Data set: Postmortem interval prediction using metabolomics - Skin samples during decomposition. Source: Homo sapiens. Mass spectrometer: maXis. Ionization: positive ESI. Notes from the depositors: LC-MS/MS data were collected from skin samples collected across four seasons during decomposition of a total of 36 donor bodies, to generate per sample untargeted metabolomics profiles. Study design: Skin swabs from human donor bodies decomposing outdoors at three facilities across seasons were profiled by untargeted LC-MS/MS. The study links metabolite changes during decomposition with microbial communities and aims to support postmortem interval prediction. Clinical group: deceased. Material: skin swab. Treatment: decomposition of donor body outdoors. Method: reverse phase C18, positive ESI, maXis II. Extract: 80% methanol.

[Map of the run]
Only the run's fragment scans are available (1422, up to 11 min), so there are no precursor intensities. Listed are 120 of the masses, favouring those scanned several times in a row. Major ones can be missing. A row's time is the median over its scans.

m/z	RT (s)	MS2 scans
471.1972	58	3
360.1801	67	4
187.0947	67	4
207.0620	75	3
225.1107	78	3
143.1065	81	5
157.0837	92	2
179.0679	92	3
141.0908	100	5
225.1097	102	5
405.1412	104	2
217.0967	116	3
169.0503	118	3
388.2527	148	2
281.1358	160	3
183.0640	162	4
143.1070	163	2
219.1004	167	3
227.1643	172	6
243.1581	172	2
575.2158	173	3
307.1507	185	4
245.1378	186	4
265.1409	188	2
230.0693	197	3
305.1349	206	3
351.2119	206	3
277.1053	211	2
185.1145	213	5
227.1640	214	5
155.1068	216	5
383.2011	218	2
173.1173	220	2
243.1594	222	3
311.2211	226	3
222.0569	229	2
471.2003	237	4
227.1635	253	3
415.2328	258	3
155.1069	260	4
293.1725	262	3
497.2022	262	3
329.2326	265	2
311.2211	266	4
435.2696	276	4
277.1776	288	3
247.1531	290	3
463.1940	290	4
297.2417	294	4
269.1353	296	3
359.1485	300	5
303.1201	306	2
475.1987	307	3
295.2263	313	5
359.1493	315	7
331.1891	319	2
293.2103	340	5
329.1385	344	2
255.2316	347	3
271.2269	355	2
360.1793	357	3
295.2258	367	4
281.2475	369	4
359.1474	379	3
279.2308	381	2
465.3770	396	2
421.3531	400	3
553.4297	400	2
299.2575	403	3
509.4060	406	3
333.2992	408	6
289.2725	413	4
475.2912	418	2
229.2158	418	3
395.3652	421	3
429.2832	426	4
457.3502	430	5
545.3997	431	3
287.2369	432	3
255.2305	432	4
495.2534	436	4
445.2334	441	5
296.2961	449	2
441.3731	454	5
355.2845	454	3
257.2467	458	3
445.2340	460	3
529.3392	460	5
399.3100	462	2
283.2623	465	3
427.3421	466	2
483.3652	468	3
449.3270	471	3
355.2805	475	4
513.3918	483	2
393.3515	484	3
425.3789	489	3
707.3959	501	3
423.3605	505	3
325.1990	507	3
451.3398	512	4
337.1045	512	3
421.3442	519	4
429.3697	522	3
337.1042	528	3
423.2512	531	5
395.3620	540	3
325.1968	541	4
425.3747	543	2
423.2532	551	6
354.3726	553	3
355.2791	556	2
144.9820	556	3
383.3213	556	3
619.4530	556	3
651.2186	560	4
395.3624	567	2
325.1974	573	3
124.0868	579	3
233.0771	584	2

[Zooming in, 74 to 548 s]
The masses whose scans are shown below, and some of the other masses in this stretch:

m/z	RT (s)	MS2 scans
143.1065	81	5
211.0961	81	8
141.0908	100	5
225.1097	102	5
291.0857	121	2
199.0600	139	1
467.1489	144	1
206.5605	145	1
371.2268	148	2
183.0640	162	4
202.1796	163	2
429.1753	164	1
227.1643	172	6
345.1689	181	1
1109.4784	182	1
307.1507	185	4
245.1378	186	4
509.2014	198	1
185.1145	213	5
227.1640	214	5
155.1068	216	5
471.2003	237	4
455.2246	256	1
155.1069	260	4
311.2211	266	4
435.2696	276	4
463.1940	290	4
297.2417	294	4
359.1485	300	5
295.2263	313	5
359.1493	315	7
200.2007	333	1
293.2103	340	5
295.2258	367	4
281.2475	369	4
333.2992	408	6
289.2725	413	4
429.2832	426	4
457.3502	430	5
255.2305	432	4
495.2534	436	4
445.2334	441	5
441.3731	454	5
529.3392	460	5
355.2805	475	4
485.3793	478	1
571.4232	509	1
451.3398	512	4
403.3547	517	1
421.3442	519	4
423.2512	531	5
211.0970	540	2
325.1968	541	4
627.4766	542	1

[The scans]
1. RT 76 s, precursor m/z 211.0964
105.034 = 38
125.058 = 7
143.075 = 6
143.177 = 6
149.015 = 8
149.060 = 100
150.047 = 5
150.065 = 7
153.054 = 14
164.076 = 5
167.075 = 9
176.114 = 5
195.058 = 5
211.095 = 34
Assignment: Ion C11H15O4+, likely [M+H]+ of C11H14O4; structure open.
Assigned peaks: 105.034 C7H5O+ | 125.058 C7H9O2+ | 149.060 C9H9O2+ | 153.054 C8H9O3+ | 211.095 precursor
Possible structures for C11H14O4 [M+H]+ (probability): 0.44 2-(2-Hydroxyethoxy)ethyl benzoate, O=C(OCCOCCO)c1ccccc1 | 0.56 something else

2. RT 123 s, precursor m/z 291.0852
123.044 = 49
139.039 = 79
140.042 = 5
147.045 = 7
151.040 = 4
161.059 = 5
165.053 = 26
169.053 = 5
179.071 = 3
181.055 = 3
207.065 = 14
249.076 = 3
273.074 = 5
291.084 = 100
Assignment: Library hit: epicatechin; C15H14O6; [M+H]+; Oc1cc(O)c2c(c1)OC(c1ccc(O)c(O)c1)C(O)C2. Could also be 3`,4,4`,5,7-Pentahydroxyflavan (Oc1cc(O)c2c(c1)OC(c1ccc(O)c(O)c1)CC2O). (Phenylpropanoids and polyketides > Flavonoids).
Assigned peaks: 123.044 C7H7O2+ | 139.039 C7H7O3+ | 147.045 C9H7O2+ | 151.040 C8H7O3+ | 161.059 C10H9O2+ | 165.053 C9H9O3+ | 179.071 C10H11O3+ | 207.065 C11H11O4+ | 249.076 C13H13O5+ | 273.074 C15H13O5+ | 291.084 precursor

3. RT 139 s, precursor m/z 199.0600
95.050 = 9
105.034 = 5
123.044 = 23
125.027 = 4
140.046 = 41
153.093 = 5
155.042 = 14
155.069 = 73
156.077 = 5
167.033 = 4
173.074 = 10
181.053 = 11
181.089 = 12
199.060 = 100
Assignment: Ion C9H11O5+, likely [M+H]+ of C9H10O5; structure open. Likely class: Benzene and substituted derivatives.
Assigned peaks: 95.050 C6H7O+ | 105.034 C7H5O+ | 123.044 C7H7O2+ | 155.069 C8H11O3+ | 167.033 C8H7O4+ | 199.060 precursor

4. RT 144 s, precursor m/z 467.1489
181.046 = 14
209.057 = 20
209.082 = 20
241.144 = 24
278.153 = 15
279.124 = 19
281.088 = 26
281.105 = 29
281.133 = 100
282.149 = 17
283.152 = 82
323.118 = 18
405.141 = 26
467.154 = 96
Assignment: Candidate ion formulas, none certain: C17H27N2O13+, score 0.18. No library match.

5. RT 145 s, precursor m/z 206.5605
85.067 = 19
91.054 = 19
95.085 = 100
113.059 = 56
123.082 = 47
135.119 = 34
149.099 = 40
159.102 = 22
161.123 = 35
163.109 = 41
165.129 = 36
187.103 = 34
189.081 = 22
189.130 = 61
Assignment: No formula scored well. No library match.

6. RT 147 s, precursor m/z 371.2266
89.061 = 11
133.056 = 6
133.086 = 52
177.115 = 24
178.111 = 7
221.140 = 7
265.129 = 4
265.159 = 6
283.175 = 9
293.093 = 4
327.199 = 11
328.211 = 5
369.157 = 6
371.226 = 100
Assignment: Composition C16H35O9+; not identified further.
Assigned peaks: 89.061 C4H9O2+ | 133.086 C6H13O3+ | 221.140 C10H21O5+ | 283.175 C12H27O7+ | 327.199 C14H31O8+ | 371.226 precursor

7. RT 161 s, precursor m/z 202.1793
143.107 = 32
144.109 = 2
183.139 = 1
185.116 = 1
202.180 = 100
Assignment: Composition C11H24NO2+; not identified further.
Assigned peaks: 143.107 C8H15O2+ | 202.180 precursor

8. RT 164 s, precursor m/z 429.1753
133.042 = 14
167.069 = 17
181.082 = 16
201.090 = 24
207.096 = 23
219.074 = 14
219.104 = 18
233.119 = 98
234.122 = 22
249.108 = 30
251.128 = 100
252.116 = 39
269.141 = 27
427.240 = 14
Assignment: Candidate ion formulas, none certain: C21H25N4O6+, score 0.11. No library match.

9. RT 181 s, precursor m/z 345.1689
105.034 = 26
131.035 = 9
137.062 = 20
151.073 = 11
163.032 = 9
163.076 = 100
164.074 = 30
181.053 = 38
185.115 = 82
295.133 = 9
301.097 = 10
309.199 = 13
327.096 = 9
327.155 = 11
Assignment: Composition C20H25O5+; not identified further. A better scan would help confirm this. Some main peaks are unassigned, so the spectrum may be mixed.

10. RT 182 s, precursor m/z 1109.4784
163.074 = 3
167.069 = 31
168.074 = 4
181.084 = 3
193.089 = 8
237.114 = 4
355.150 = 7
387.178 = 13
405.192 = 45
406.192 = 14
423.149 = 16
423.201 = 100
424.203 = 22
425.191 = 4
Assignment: Composition C54H77O24+; not identified further. Likely class: Lignan glycosides.
Assigned peaks: 167.069 C9H11O3+ | 355.150 C28H19+ | 405.192 C22H29O7+ | 423.149 C17H27O12+ | 423.201 C22H31O8+ | 425.191 C32H25O+

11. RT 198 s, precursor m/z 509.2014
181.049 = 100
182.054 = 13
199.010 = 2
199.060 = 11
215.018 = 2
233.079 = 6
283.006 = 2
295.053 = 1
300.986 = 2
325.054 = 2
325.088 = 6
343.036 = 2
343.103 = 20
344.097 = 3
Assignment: Ion C25H33O11+, likely [M+H]+ of C25H32O11; structure open. Likely class: Tannins.
Assigned peaks: 181.049 C9H9O4+ | 199.060 C9H11O5+ | 233.079 C13H13O4+ | 343.103 C15H19O9+

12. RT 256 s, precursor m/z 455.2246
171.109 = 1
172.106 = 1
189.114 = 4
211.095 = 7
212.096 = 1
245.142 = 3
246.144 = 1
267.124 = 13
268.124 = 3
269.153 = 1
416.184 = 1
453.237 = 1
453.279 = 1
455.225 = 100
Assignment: Best ion formula, uncertain: C21H36NaO9+.
Assigned peaks: 267.124 C14H19O5+ | 269.153 C18H21O2+ | 455.225 precursor

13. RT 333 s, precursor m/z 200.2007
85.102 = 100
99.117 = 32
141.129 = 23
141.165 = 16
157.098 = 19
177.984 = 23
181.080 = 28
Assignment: Composition C12H26NO+; not identified further.
Assigned peaks: 85.102 C6H13+ | 99.117 C7H15+ | 141.129 C9H17O+ | 141.165 C10H21+

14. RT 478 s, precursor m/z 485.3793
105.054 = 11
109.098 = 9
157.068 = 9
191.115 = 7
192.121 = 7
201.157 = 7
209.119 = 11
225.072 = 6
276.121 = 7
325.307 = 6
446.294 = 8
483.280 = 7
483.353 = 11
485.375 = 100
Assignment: Fragments with one fitting formula: 105.054 C4H9O3+. No formula scored well. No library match.

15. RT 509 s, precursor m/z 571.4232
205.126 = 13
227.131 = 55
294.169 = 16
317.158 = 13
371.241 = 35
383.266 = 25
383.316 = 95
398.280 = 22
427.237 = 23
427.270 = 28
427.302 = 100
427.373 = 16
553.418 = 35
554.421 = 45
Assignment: Losses from the precursor: H2O to 553.418. No formula scored well. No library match.

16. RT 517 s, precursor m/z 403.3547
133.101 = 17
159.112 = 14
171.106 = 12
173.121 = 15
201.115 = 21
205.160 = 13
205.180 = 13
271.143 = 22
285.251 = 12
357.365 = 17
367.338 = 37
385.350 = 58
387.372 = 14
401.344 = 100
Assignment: Ion C27H47O2+, likely [M+H]+ of C27H46O2; structure open.

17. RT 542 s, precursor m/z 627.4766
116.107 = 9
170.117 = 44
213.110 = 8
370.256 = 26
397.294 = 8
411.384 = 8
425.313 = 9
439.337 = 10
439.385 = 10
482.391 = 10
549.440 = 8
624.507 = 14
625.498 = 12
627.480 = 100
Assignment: Best ion formula, uncertain: C36H67O8+. A better scan would help confirm this.

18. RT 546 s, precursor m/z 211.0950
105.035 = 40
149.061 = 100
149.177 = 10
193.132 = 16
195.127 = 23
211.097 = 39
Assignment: Ion C11H15O4+, likely [M+H]+ of C11H14O4; structure open. Likely class: Benzene and substituted derivatives.
Assigned peaks: 105.035 C7H5O+ | 149.061 C9H9O2+ | 211.097 precursor
Possible structures for C11H14O4 [M+H]+ (probability): 0.48 2-(2-Hydroxyethoxy)ethyl benzoate, O=C(OCCOCCO)c1ccccc1 | 0.52 something else

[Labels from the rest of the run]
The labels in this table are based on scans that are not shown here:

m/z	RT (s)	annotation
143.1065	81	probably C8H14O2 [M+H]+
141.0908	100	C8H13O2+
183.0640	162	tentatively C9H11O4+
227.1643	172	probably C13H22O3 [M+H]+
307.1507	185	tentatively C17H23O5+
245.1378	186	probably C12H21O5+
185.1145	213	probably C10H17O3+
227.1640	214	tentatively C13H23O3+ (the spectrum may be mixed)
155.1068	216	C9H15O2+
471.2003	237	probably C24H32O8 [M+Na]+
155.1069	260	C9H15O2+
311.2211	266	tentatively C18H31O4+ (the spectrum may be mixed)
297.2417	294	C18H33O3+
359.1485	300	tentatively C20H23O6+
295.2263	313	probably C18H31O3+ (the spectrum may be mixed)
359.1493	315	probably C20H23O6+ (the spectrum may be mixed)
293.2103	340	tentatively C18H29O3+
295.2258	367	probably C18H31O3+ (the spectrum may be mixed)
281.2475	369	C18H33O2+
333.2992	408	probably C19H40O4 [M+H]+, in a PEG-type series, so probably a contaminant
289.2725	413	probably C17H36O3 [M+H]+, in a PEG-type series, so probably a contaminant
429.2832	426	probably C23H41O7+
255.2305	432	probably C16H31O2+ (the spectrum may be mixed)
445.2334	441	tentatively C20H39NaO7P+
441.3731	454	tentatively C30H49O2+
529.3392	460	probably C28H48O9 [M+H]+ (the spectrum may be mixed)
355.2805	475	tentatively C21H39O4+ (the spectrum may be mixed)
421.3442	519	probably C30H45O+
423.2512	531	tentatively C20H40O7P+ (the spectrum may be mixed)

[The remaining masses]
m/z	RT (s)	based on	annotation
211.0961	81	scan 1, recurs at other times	probably C11H14O4 [M+H]+ (perhaps background, or a peak's tail)
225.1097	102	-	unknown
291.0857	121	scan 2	putatively epicatechin or an isomer, C15H14O6 [M+H]+
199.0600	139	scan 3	probably C9H10O5 [M+H]+
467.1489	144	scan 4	unknown
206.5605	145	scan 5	unknown
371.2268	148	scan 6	C16H35O9+
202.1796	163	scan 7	C11H24NO2+
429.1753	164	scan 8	unknown
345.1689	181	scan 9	probably C20H25O5+ (the spectrum may be mixed)
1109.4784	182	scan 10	C54H77O24+
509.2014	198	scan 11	probably C25H32O11 [M+H]+
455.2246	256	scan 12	tentatively C21H36NaO9+
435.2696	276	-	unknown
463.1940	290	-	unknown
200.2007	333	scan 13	C12H26NO+
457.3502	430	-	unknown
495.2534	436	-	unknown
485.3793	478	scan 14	unknown
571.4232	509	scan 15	unknown
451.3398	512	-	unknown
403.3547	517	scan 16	probably C27H46O2 [M+H]+
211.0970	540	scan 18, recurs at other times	probably C11H14O4 [M+H]+ (perhaps background, or a peak's tail)
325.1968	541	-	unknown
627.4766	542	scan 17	tentatively C36H67O8+